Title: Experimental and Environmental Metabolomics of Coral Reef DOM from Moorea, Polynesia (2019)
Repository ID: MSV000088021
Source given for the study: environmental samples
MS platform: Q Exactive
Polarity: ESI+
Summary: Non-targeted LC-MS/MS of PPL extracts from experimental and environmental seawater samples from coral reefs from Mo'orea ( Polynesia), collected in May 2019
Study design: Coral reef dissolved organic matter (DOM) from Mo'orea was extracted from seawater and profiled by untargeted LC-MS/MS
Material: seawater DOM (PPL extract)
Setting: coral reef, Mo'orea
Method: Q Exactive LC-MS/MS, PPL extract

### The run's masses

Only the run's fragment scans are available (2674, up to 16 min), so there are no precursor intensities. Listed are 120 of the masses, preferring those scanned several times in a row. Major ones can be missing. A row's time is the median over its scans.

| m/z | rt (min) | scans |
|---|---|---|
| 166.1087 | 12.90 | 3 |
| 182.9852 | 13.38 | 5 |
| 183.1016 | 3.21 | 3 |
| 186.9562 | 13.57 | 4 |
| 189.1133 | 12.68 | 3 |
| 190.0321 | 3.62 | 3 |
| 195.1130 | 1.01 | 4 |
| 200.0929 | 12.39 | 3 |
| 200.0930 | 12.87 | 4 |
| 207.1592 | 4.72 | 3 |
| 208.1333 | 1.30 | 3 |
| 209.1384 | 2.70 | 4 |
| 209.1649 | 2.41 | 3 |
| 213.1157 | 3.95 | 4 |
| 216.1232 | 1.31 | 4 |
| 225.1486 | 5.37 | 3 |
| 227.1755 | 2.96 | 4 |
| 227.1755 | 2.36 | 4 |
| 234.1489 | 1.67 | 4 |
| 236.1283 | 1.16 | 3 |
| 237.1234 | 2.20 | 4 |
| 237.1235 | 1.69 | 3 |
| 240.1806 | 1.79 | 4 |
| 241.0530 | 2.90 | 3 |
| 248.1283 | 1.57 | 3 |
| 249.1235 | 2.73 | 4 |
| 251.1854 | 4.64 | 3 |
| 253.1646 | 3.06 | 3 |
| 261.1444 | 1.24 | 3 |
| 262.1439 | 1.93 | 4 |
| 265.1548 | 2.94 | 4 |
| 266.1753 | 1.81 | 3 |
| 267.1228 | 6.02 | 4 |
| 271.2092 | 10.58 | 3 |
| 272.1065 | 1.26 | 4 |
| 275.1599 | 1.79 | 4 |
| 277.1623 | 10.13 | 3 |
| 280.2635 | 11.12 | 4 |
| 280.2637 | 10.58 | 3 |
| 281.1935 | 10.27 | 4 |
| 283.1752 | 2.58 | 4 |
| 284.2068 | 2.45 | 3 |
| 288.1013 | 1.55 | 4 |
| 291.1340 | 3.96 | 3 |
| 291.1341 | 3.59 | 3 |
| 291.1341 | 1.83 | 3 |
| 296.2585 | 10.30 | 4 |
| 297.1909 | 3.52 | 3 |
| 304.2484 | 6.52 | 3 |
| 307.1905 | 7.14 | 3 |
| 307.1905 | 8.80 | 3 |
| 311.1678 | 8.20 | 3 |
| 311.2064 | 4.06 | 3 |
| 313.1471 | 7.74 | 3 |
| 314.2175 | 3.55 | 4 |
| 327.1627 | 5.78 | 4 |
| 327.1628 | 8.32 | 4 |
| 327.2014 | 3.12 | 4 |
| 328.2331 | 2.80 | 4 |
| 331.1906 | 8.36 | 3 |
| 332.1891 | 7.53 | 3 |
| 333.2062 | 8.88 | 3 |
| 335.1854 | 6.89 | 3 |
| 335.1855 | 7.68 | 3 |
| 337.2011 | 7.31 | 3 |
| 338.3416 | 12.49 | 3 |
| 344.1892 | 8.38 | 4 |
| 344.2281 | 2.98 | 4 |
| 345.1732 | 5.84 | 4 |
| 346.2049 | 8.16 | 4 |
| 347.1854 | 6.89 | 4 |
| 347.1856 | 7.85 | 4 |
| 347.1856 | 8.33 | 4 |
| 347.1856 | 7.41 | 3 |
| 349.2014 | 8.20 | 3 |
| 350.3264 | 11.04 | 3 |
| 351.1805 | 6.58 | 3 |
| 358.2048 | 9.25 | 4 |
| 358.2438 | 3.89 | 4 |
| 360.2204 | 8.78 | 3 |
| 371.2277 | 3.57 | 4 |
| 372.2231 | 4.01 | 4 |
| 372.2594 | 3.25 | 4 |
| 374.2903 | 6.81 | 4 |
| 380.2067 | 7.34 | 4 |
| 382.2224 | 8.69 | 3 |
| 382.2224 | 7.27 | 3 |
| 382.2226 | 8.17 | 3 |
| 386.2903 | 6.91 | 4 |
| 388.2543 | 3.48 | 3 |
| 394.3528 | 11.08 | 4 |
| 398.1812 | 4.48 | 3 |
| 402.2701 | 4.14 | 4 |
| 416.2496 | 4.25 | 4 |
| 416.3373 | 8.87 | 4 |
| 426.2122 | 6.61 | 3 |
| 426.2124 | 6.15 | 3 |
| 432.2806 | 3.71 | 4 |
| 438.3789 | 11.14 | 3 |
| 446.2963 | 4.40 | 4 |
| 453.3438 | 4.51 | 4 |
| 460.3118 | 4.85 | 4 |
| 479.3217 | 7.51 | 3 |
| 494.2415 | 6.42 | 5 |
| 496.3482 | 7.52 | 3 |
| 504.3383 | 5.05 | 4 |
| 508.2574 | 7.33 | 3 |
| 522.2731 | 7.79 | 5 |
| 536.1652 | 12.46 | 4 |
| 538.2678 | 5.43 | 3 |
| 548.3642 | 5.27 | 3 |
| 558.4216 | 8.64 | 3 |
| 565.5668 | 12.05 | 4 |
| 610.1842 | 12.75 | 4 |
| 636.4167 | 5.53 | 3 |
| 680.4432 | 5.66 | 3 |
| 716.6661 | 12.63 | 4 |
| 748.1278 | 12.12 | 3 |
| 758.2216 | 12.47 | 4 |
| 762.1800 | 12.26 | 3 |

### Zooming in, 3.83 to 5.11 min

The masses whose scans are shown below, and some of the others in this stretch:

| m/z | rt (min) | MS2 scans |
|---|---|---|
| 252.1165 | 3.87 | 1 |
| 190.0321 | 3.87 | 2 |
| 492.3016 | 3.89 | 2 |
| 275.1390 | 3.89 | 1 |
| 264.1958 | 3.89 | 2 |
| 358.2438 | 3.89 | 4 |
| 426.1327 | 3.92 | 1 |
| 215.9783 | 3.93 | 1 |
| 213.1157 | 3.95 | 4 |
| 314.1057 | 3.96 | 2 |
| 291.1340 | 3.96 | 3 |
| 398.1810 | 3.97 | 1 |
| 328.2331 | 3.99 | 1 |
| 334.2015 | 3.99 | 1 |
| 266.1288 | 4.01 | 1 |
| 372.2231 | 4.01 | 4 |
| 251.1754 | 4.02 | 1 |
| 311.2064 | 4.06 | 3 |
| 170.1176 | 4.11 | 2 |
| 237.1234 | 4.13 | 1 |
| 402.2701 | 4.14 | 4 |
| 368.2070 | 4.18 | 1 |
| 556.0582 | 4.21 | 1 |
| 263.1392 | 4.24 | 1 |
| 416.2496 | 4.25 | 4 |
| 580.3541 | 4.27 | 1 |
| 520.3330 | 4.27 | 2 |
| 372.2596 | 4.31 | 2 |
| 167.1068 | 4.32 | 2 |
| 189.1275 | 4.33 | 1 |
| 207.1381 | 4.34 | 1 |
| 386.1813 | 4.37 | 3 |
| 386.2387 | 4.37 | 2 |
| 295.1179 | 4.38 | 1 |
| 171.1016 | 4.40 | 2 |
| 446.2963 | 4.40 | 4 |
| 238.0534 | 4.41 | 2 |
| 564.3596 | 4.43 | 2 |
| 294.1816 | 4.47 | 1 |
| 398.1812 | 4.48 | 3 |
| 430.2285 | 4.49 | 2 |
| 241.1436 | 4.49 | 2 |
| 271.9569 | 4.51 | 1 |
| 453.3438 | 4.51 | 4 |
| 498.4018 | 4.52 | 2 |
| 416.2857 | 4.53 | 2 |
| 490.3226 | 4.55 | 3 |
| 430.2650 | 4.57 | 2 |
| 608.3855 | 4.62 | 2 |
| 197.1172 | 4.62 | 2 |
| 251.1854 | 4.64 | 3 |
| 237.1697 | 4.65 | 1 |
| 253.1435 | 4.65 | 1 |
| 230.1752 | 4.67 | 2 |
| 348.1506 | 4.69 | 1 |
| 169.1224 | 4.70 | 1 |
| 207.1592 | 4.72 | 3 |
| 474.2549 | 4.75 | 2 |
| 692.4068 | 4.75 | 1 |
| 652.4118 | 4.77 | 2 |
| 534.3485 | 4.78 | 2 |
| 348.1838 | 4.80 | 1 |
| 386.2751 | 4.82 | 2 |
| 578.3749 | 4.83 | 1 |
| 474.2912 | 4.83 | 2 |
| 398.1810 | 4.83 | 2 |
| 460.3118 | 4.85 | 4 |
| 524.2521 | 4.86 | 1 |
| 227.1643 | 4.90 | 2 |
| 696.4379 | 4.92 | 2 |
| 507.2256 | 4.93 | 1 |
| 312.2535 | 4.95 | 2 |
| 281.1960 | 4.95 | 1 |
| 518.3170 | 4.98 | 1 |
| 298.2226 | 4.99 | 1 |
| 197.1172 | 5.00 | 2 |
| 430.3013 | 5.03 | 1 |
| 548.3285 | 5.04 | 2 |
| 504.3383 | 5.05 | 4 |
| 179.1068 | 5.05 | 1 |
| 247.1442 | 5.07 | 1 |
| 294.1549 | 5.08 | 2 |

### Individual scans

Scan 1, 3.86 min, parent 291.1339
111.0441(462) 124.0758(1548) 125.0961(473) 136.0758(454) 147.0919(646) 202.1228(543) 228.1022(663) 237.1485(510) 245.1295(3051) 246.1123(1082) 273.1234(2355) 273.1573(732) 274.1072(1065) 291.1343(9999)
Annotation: The ion is C15H19N2O4+.
Annotated peaks:
- 111.0441 C6H7O2+
- 124.0758 C7H10NO+
- 125.0961 C8H13O+
- 136.0758 C8H10NO+
- 147.0919 C9H11N2+
- 202.1228 C13H16NO+ (C2H3NO3 lost)
- 228.1022 C14H14NO2+ (CH5NO2 lost)
- 245.1295 C14H17N2O2+ (CH2O2 lost)
- 246.1123 C14H16NO3+ (CH3NO lost)
- 273.1234 C15H17N2O3+ (H2O lost)
- 274.1072 C15H16NO4+ (NH3 lost)
- 291.1343 C15H19N2O4+ (precursor)

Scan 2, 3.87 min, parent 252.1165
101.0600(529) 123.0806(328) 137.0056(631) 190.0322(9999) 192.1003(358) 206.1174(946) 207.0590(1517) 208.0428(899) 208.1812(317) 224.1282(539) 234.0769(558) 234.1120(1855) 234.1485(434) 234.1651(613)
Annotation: Precursor loses C2H7N to 207.0590.

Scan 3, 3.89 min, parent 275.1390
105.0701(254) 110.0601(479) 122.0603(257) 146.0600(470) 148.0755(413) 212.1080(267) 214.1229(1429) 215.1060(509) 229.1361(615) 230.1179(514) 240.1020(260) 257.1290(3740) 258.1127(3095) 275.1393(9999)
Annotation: The ion is C15H19N2O3+.
Annotated peaks:
- 105.0701 C8H9+
- 110.0601 C6H8NO+
- 122.0603 C7H8NO+
- 146.0600 C9H8NO+
- 148.0755 C9H10NO+
- 212.1080 C14H14NO+ (CH5NO2 lost)
- 214.1229 C14H16NO+ (CH3NO2 lost)
- 215.1060 C14H15O2+ (CH4N2O lost)
- 230.1179 C14H16NO2+ (CH3NO lost)
- 240.1020 C15H14NO2+ (H2O + NH3 lost)
- 257.1290 C15H17N2O2+ (H2O lost)
- 258.1127 C15H16NO3+ (NH3 lost)
- 275.1393 C15H19N2O3+ (precursor)

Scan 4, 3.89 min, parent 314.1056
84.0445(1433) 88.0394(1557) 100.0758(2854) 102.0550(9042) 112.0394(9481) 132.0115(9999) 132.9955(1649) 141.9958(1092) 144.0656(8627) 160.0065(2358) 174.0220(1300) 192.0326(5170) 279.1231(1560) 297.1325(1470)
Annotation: Ion C14H20NO5S+, likely [M+H]+ of C14H19NO5S; structure open. Class: Carboxylic acids and derivatives.
Annotated peaks:
- 84.0445 C4H6NO+
- 88.0394 C3H6NO2+
- 100.0758 C5H10NO+
- 102.0550 C4H8NO2+
- 112.0394 C5H6NO2+
- 132.0115 C4H6NO2S+
- 132.9955 C4H5O3S+
- 141.9958 C5H4NO2S+
- 144.0656 C6H10NO3+
- 160.0065 C5H6NO3S+
- 174.0220 C6H8NO3S+
- 192.0326 C6H10NO4S+

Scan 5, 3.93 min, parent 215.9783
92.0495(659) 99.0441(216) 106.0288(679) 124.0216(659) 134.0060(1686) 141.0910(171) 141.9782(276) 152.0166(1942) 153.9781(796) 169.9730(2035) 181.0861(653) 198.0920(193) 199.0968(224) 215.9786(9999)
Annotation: [M+H]+ of C7H5NO3S2. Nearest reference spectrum 2-Benzothiazolesulfonic acid, O=S(=O)(O)c1nc2ccccc2s1; the fit is partial, so an isomer is as likely. Compound class: Organoheterocyclic compounds > Benzothiazoles.
Annotated peaks:
- 92.0495 C6H6N+
- 106.0288 C6H4NO+
- 124.0216 C6H6NS+ (CO3S lost)
- 134.0060 C7H4NS+ (H2O3S lost)
- 141.9782 C5H4NS2+ (C2H2O3 lost)
- 152.0166 C7H6NOS+ (O2S lost)
- 153.9781 C6H4NS2+ (CH2O3 lost)
- 169.9730 C6H4NOS2+ (CH2O2 lost)
- 215.9786 C7H6NO3S2+ (precursor)

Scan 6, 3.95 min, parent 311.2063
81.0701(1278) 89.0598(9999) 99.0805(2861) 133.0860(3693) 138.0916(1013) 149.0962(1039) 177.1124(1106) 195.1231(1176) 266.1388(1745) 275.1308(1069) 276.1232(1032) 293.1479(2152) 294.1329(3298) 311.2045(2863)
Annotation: Ion C14H31O7+, likely [M+H]+ of C14H30O7; structure open.
Ranked candidates for C14H30O7 [M+H]+:
- CCC(CO)(CO)COCCOCCOCCOCCO, p=0.23
- not listed, p=0.77
Annotated peaks:
- 81.0701 C6H9+
- 89.0598 C4H9O2+
- 99.0805 C6H11O+
- 133.0860 C6H13O3+
- 149.0962 C10H13O+
- 177.1124 C8H17O4+
- 195.1231 C8H19O5+
- 311.2045 C14H31O7+ (precursor)

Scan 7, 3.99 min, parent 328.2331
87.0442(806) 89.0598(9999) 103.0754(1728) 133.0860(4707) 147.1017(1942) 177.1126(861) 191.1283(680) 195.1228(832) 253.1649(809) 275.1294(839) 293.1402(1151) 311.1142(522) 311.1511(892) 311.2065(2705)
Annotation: Comes out with scan 6, and together they fit one molecule, C14H30O7, as [M+H]+ there and [M+NH4]+ here. That would make the ion C14H34NO7+.
Ranked candidates for C14H30O7 [M+NH4]+:
- OCCCOCCOCCOCCOCCOCCCO, p=0.10
- OCCCOCCCOCCOCCOCCOCCO (in silico), p=0.05
- CC(O)COC(C)COCCOCCOCCOCCO (in silico), p=0.04
- not listed, p=0.81
Annotated peaks:
- 87.0442 C4H7O2+
- 89.0598 C4H9O2+
- 103.0754 C5H11O2+
- 133.0860 C6H13O3+
- 147.1017 C7H15O3+
- 177.1126 C8H17O4+
- 195.1228 C8H19O5+
- 253.1649 C11H25O6+ (C3H9NO lost)
- 311.2065 C14H31O7+ (NH3 lost)

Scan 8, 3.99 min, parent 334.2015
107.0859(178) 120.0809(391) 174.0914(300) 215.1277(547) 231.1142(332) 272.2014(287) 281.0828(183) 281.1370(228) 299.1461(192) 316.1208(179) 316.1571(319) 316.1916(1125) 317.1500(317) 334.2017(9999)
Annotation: Best ion formula, uncertain: C19H28NO4+.
Annotated peaks:
- 107.0859 C8H11+
- 120.0809 C8H10N+
- 174.0914 C11H12NO+
- 215.1277 C11H19O4+
- 272.2014 C18H26NO+ (CH2O3 lost)
- 316.1916 C19H26NO3+ (H2O lost)
- 334.2017 C19H28NO4+ (precursor)

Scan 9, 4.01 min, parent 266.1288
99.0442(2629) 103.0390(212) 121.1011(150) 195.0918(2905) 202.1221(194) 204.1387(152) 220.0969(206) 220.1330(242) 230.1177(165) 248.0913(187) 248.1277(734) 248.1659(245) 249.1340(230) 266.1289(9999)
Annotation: Unknown.

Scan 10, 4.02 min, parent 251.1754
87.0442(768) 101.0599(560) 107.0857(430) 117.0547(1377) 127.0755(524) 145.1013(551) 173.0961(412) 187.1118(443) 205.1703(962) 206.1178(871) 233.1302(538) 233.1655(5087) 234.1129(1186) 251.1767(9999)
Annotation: The ion is C14H23N2O2+.
Annotated peaks:
- 87.0442 C4H7O2+
- 101.0599 C5H9O2+
- 107.0857 C8H11+
- 127.0755 C7H11O2+
- 145.1013 C11H13+
- 173.0961 C12H13O+
- 187.1118 C13H15O+
- 205.1703 C13H21N2+ (CH2O2 lost)
- 206.1178 C12H16NO2+ (C2H7N lost)
- 233.1655 C14H21N2O+ (H2O lost)
- 251.1767 C14H23N2O2+ (precursor)

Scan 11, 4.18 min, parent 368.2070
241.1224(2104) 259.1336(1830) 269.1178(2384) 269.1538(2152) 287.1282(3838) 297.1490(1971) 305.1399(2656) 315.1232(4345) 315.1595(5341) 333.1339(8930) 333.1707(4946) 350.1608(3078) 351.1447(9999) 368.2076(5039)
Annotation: Ion C19H30NO6+, likely [M+NH4]+ of C19H26O6; structure open.
Annotated peaks:
- 241.1224 C16H17O2+
- 259.1336 C16H19O3+
- 269.1178 C17H17O3+
- 269.1538 C18H21O2+
- 287.1282 C17H19O4+
- 297.1490 C19H21O3+
- 315.1595 C19H23O4+ (2 H2O + NH3 lost)
- 333.1707 C19H25O5+ (H2O + NH3 lost)
- 368.2076 C19H30NO6+ (precursor)

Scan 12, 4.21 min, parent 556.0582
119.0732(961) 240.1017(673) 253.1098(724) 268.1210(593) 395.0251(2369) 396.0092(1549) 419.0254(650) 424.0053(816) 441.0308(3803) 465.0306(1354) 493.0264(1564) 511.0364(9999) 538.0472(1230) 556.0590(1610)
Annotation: Precursor loses H2O to 538.0472, CH3NO to 511.0364.

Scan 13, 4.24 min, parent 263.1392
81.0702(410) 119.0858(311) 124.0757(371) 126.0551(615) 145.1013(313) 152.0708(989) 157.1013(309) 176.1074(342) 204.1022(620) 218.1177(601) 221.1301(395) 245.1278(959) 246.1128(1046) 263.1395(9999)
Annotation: The ion is C14H19N2O3+.
Annotated peaks:
- 81.0702 C6H9+
- 119.0858 C9H11+
- 124.0757 C7H10NO+
- 126.0551 C6H8NO2+
- 145.1013 C11H13+
- 152.0708 C8H10NO2+
- 157.1013 C12H13+
- 176.1074 C11H14NO+ (C3H5NO2 lost)
- 204.1022 C12H14NO2+ (C2H5NO lost)
- 218.1177 C13H16NO2+ (CH3NO lost)
- 245.1278 C14H17N2O2+ (H2O lost)
- 246.1128 C14H16NO3+ (NH3 lost)
- 263.1395 C14H19N2O3+ (precursor)

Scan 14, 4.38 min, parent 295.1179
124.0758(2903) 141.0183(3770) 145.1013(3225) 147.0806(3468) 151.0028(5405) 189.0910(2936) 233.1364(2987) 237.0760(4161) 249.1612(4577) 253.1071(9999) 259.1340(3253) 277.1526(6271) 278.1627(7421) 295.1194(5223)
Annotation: Ion C15H19O6+, likely [M+H]+ of C15H18O6; structure open.
Annotated peaks:
- 141.0183 C6H5O4+
- 145.1013 C11H13+
- 147.0806 C10H11O+
- 189.0910 C12H13O2+
- 237.0760 C12H13O5+ (C3H6O lost)
- 253.1071 C13H17O5+ (C2H2O lost)
- 295.1194 C15H19O6+ (precursor)

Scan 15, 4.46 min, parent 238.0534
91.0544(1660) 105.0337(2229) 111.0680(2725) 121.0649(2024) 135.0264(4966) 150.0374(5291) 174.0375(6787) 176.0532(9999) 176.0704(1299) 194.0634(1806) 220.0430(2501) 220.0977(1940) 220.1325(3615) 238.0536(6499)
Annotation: Ion C11H12NO3S+, likely [M+H]+ of C11H11NO3S; structure open.
Annotated peaks:
- 91.0544 C7H7+
- 105.0337 C7H5O+
- 121.0649 C8H9O+
- 135.0264 C8H7S+
- 150.0374 C8H8NS+ (C3H4O3 lost)
- 174.0375 C10H8NS+ (CH2O2 + H2O lost)
- 176.0532 C10H10NS+ (CH2O3 lost)
- 176.0704 C10H10NO2+ (CH2OS lost)
- 194.0634 C10H12NOS+ (CO2 lost)
- 220.0430 C11H10NO2S+ (H2O lost)
- 238.0536 C11H12NO3S+ (precursor)

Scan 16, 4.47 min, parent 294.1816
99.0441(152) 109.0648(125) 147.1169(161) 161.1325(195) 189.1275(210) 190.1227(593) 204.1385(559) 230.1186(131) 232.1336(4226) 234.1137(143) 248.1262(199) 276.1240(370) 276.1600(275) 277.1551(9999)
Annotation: The ion is C15H24N3O3+.
Annotated peaks:
- 190.1227 C12H16NO+
- 204.1385 C13H18NO+ (C2H6N2O2 lost)
- 232.1336 C14H18NO2+ (CH6N2O lost)
- 277.1551 C15H21N2O3+ (NH3 lost)

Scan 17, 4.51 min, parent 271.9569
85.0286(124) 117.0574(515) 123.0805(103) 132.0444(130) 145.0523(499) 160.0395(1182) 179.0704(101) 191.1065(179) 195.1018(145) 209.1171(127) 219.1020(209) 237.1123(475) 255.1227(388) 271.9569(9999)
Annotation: Unknown.

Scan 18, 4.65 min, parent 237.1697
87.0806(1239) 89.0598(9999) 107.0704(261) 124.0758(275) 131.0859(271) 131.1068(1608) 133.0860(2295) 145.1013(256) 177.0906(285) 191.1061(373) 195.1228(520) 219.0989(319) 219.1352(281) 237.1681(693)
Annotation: Tentatively 2-[2-[2-(2-propoxyethoxy)ethoxy]ethoxy]ethanol, CCCOCCOCCOCCOCCO (C11H24O5, [M+H]+). Class: Organooxygen compounds.
Ranked candidates for C11H24O5 [M+H]+:
- 2-[2-[2-(2-propoxyethoxy)ethoxy]ethoxy]ethanol, CCCOCCOCCOCCOCCO, p=0.63
- not listed, p=0.37
Annotated peaks:
- 87.0806 C5H11O+
- 89.0598 C4H9O2+
- 131.1068 C7H15O2+
- 133.0860 C6H13O3+
- 195.1228 C8H19O5+ (C3H6 lost)
- 237.1681 C11H25O5+ (precursor)

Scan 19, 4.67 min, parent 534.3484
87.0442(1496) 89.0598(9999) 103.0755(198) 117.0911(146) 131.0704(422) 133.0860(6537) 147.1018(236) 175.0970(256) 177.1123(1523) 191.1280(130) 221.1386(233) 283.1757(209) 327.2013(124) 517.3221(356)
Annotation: Ion C23H52NO12+, likely [M+NH4]+ of C23H48O12; structure open.
Annotated peaks:
- 87.0442 C4H7O2+
- 89.0598 C4H9O2+
- 131.0704 C6H11O3+
- 133.0860 C6H13O3+
- 177.1123 C8H17O4+

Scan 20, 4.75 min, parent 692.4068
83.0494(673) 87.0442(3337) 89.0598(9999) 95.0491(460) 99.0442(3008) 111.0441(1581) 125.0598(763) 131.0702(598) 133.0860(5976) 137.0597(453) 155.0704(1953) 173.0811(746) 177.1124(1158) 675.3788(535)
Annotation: Ion C30H62NO16+, likely [M+NH4]+ of C30H58O16; structure open.
Annotated peaks:
- 83.0494 C5H7O+
- 87.0442 C4H7O2+
- 89.0598 C4H9O2+
- 95.0491 C6H7O+
- 99.0442 C5H7O2+
- 111.0441 C6H7O2+
- 125.0598 C7H9O2+
- 131.0702 C6H11O3+
- 133.0860 C6H13O3+
- 137.0597 C8H9O2+
- 155.0704 C8H11O3+
- 173.0811 C8H13O4+
- 177.1124 C8H17O4+
- 675.3788 C30H59O16+ (NH3 lost)

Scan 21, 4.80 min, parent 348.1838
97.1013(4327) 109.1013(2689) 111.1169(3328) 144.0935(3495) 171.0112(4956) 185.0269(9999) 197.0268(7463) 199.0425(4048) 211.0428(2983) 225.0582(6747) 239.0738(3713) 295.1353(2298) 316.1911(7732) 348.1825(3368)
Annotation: By mass alone: 111.1169 C8H15+, 109.1013 C8H13+, 97.1013 C7H13+.

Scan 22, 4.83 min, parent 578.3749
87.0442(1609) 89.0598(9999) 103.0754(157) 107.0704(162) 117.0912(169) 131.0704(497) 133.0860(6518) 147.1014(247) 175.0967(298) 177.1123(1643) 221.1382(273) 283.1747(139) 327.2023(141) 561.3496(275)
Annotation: Ion C25H56NO13+, likely [M+NH4]+ of C25H52O13; structure open. Class: Organooxygen compounds.
Annotated peaks:
- 87.0442 C4H7O2+
- 89.0598 C4H9O2+
- 131.0704 C6H11O3+
- 133.0860 C6H13O3+
- 177.1123 C8H17O4+

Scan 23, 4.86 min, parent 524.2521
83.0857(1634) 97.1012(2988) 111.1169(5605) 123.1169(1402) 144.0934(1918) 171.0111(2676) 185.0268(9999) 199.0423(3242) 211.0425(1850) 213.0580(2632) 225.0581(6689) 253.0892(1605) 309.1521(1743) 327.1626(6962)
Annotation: Formula candidates: C23H42NO10S+ 0.65. If C23H42NO10S+: fragment formulas: 327.1626 C17H27O4S+, 253.0892 C13H17O3S+, 225.0581 C11H13O3S+, 213.0580 C10H13O3S+, 211.0425 C10H11O3S+, 199.0423 C9H11O3S+, 185.0268 C8H9O3S+, 171.0111 C7H7O3S+, 123.1169 C9H15+, 111.1169 C8H15+, 97.1012 C7H13+, 83.0857 C6H11+.

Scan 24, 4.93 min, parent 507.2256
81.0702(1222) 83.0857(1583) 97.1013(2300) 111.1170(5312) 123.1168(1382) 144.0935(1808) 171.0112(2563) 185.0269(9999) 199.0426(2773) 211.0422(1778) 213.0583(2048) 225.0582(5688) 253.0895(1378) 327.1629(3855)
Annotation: Formula candidates: C23H39O10S+ 0.20. Precursor loses C6H12O6 to 327.1629. By mass alone: 123.1168 C9H15+, 111.1170 C8H15+, 97.1013 C7H13+, 83.0857 C6H11+, 81.0702 C6H9+.

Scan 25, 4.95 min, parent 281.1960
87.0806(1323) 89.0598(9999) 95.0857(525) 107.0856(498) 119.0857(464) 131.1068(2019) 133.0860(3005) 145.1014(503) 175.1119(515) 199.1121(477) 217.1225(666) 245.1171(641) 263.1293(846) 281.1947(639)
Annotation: Ion C13H29O6+, likely [M+H]+ of C13H28O6; structure open.
Ranked candidates for C13H28O6 [M+H]+:
- 2-[2-[2-[2-(2-propoxyethoxy)ethoxy]ethoxy]ethoxy]ethanol, CCCOCCOCCOCCOCCOCCO, p=0.20
- not listed, p=0.80
Annotated peaks:
- 87.0806 C5H11O+
- 89.0598 C4H9O2+
- 95.0857 C7H11+
- 107.0856 C8H11+
- 119.0857 C9H11+
- 131.1068 C7H15O2+
- 133.0860 C6H13O3+
- 145.1014 C11H13+
- 281.1947 C13H29O6+ (precursor)

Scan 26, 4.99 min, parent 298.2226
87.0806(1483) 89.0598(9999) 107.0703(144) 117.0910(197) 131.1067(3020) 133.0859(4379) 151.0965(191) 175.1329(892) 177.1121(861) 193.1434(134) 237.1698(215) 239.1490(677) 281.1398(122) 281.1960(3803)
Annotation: Appears at about the same time as scan 25, and the two masses fit one molecule, C13H28O6, as [M+H]+ there and [M+NH4]+ here. That would make the ion C13H32NO6+.
Ranked candidates for C13H28O6 [M+NH4]+:
- 2-[2-[2-[2-(2-propoxyethoxy)ethoxy]ethoxy]ethoxy]ethanol, CCCOCCOCCOCCOCCOCCO, p=0.46
- not listed, p=0.54
Annotated peaks:
- 87.0806 C5H11O+
- 89.0598 C4H9O2+
- 131.1067 C7H15O2+
- 133.0859 C6H13O3+
- 239.1490 C10H23O6+ (C3H9N lost)
- 281.1960 C13H29O6+ (NH3 lost)

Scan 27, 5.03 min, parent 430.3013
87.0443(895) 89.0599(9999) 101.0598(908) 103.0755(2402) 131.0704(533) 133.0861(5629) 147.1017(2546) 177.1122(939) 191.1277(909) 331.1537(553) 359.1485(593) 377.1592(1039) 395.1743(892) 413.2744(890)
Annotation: Ion C19H44NO9+, likely [M+NH4]+ of C19H40O9; structure open.
Annotated peaks:
- 87.0443 C4H7O2+
- 89.0599 C4H9O2+
- 101.0598 C5H9O2+
- 103.0755 C5H11O2+
- 131.0704 C6H11O3+
- 133.0861 C6H13O3+
- 147.1017 C7H15O3+
- 177.1122 C8H17O4+
- 191.1277 C9H19O4+
- 413.2744 C19H41O9+ (NH3 lost)

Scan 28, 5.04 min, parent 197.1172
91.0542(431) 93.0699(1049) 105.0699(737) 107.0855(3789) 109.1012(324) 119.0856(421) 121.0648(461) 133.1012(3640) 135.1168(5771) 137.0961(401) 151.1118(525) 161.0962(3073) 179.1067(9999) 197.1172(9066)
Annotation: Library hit: Loliolide; C11H16O3; [M+H]+; CC1(C)CC(O)CC2(C)OC(=O)C=C12.
Annotated peaks:
- 91.0542 C7H7+
- 93.0699 C7H9+
- 105.0699 C8H9+ (C3H8O3 lost)
- 107.0855 C8H11+ (C3H6O3 lost)
- 109.1012 C8H13+ (C3H4O3 lost)
- 119.0856 C9H11+ (C2H6O3 lost)
- 121.0648 C8H9O+ (C3H8O2 lost)
- 133.1012 C10H13+ (CH2O2 + H2O lost)
- 135.1168 C10H15+ (CH2O3 lost)
- 137.0961 C9H13O+ (C2H4O2 lost)
- 151.1118 C10H15O+ (CH2O2 lost)
- 161.0962 C11H13O+ (2 H2O lost)
- 179.1067 C11H15O2+ (H2O lost)
- 197.1172 C11H17O3+ (precursor)

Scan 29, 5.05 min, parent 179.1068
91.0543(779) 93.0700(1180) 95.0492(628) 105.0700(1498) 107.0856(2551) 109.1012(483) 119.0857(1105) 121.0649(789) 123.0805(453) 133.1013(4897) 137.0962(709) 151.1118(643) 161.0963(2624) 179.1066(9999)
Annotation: Appears at about the same time as scan 28, and the two masses fit one molecule, C11H16O3, as [M+H]+ there and [M+H-H2O]+ here. That would make the ion C11H15O2+.
Annotated peaks:
- 91.0543 C7H7+ (C4H8O2 lost)
- 93.0700 C7H9+ (C4H6O2 lost)
- 95.0492 C6H7O+ (C5H8O lost)
- 105.0700 C8H9+ (C3H6O2 lost)
- 107.0856 C8H11+ (C3H4O2 lost)
- 109.1012 C8H13+ (C3H2O2 lost)
- 119.0857 C9H11+ (C2H4O2 lost)
- 121.0649 C8H9O+ (C3H6O lost)
- 123.0805 C8H11O+ (C3H4O lost)
- 133.1013 C10H13+ (CH2O2 lost)
- 137.0962 C9H13O+ (C2H2O lost)
- 151.1118 C10H15O+ (CO lost)
- 161.0963 C11H13O+ (H2O lost)
- 179.1066 C11H15O2+ (precursor)

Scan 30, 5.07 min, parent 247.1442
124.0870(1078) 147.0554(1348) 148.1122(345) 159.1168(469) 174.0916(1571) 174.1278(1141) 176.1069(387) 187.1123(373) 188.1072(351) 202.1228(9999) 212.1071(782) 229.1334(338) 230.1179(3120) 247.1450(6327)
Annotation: The ion is C14H19N2O2+.
Annotated peaks:
- 147.0554 C8H7N2O+
- 159.1168 C12H15+ (C2H4N2O2 lost)
- 174.0916 C11H12NO+ (C3H7NO lost)
- 174.1278 C12H16N+ (C2H3NO2 lost)
- 202.1228 C13H16NO+ (CH3NO lost)
- 212.1071 C14H14NO+ (H2O + NH3 lost)
- 230.1179 C14H16NO2+ (NH3 lost)
- 247.1450 C14H19N2O2+ (precursor)

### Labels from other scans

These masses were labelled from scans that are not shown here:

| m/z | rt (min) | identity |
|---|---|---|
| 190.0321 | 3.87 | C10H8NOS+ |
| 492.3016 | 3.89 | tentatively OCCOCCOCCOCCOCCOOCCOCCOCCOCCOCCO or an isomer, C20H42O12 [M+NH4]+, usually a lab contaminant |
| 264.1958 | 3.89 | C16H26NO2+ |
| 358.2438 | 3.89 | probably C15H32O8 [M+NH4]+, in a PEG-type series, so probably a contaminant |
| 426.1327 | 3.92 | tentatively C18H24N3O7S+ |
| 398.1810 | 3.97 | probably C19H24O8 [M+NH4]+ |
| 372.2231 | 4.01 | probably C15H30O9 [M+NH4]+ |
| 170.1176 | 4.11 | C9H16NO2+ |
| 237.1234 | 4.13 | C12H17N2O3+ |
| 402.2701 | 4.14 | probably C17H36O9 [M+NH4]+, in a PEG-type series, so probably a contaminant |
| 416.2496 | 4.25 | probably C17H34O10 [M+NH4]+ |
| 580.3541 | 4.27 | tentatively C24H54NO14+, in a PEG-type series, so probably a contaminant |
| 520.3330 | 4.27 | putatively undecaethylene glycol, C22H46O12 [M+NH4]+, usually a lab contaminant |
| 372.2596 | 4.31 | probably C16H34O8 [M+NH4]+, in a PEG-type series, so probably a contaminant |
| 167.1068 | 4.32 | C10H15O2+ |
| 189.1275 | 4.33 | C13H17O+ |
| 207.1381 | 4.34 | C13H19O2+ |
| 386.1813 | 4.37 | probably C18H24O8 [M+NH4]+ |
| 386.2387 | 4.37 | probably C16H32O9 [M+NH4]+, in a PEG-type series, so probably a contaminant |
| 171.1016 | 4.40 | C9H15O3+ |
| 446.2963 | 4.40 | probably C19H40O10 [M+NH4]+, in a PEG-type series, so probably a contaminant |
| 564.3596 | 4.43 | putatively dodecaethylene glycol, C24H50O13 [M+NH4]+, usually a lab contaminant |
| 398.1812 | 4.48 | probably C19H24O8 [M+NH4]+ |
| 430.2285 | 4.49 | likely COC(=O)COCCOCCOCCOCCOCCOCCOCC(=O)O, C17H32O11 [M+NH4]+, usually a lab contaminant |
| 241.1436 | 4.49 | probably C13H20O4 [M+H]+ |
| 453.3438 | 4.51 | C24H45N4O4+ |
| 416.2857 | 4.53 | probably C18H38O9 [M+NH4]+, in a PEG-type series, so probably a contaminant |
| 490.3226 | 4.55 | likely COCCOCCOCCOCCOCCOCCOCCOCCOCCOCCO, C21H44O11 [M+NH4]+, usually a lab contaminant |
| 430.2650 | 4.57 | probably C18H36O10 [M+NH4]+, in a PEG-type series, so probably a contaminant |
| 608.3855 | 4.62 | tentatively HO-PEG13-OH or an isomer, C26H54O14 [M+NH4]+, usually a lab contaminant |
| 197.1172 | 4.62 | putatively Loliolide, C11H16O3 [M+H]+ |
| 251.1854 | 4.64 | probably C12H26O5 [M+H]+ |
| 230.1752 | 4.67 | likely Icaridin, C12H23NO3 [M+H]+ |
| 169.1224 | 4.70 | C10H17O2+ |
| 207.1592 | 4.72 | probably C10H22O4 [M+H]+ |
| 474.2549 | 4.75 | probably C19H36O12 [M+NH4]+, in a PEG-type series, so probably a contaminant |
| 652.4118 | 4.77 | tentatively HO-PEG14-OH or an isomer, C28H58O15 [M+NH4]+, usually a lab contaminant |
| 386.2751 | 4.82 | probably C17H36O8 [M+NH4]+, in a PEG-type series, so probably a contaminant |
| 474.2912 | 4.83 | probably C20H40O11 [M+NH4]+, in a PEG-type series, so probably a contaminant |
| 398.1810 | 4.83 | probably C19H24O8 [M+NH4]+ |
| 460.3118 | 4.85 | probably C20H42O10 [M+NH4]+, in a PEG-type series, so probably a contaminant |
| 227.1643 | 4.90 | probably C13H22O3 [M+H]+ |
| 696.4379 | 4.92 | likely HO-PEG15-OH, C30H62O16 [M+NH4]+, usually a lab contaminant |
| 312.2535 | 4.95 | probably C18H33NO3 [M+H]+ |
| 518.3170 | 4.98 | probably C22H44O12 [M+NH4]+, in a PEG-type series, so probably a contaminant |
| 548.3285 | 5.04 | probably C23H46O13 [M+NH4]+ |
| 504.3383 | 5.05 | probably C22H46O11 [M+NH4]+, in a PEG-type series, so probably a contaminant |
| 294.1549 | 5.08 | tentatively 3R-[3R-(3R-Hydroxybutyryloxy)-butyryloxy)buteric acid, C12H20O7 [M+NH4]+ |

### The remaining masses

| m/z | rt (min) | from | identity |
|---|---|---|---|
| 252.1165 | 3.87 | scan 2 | unknown |
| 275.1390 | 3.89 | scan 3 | C15H19N2O3+ |
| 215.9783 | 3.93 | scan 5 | tentatively 2-Benzothiazolesulfonic acid or an isomer, C7H5NO3S2 [M+H]+, usually a lab contaminant |
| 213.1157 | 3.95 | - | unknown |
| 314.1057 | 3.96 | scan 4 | probably C14H19NO5S [M+H]+ |
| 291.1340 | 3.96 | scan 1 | C15H19N2O4+ |
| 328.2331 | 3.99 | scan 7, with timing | probably [M+NH4]+ of the molecule that gives 311.2064 (C14H30O7) |
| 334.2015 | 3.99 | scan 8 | tentatively C19H28NO4+ |
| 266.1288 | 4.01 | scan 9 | unknown |
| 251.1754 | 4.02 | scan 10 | C14H23N2O2+ |
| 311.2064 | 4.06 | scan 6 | probably C14H30O7 [M+H]+ |
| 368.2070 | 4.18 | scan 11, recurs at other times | probably C19H26O6 [M+NH4]+ (perhaps background, or a peak's tail) |
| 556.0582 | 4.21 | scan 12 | unknown |
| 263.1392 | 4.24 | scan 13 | C14H19N2O3+ |
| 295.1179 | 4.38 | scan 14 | probably C15H18O6 [M+H]+ |
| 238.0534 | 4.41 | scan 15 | probably C11H11NO3S [M+H]+ |
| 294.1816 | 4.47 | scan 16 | C15H24N3O3+ |
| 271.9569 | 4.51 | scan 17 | unknown |
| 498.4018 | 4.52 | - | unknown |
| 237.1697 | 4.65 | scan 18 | tentatively 2-[2-[2-(2-propoxyethoxy)ethoxy]ethoxy]ethanol, C11H24O5 [M+H]+, usually a lab contaminant |
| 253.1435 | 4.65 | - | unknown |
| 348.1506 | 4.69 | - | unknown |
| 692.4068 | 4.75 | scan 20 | probably C30H58O16 [M+NH4]+ |
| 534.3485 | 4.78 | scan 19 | probably C23H48O12 [M+NH4]+, in a PEG-type series, so probably a contaminant |
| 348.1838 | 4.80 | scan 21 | unknown |
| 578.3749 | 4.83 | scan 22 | probably C25H52O13 [M+NH4]+, in a PEG-type series, so probably a contaminant |
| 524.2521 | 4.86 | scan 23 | unknown |
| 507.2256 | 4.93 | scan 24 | unknown |
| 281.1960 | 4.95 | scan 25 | probably C13H28O6 [M+H]+ |
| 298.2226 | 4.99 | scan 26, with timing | probably [M+NH4]+ of the molecule that gives 281.1960 (C13H28O6) |
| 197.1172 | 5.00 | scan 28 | putatively Loliolide, C11H16O3 [M+H]+ |
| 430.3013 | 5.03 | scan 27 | probably C19H40O9 [M+NH4]+, in a PEG-type series, so probably a contaminant |
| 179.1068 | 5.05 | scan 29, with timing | probably [M+H-H2O]+ of the molecule that gives 197.1172 (putatively Loliolide) |
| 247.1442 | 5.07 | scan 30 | C14H19N2O2+ |

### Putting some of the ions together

- At 4.06 min, 2 masses probably come from one molecule, C14H30O7: 311.2064 [M+H]+ and 328.2331 [M+NH4]+.
- At 4.95 min, 2 masses probably come from one molecule, C13H28O6: 281.1960 [M+H]+ and 298.2226 [M+NH4]+.
- At 5.00 min, 2 masses probably come from one molecule, putatively Loliolide (C11H16O3): 197.1172 [M+H]+ and 179.1068 [M+H-H2O]+.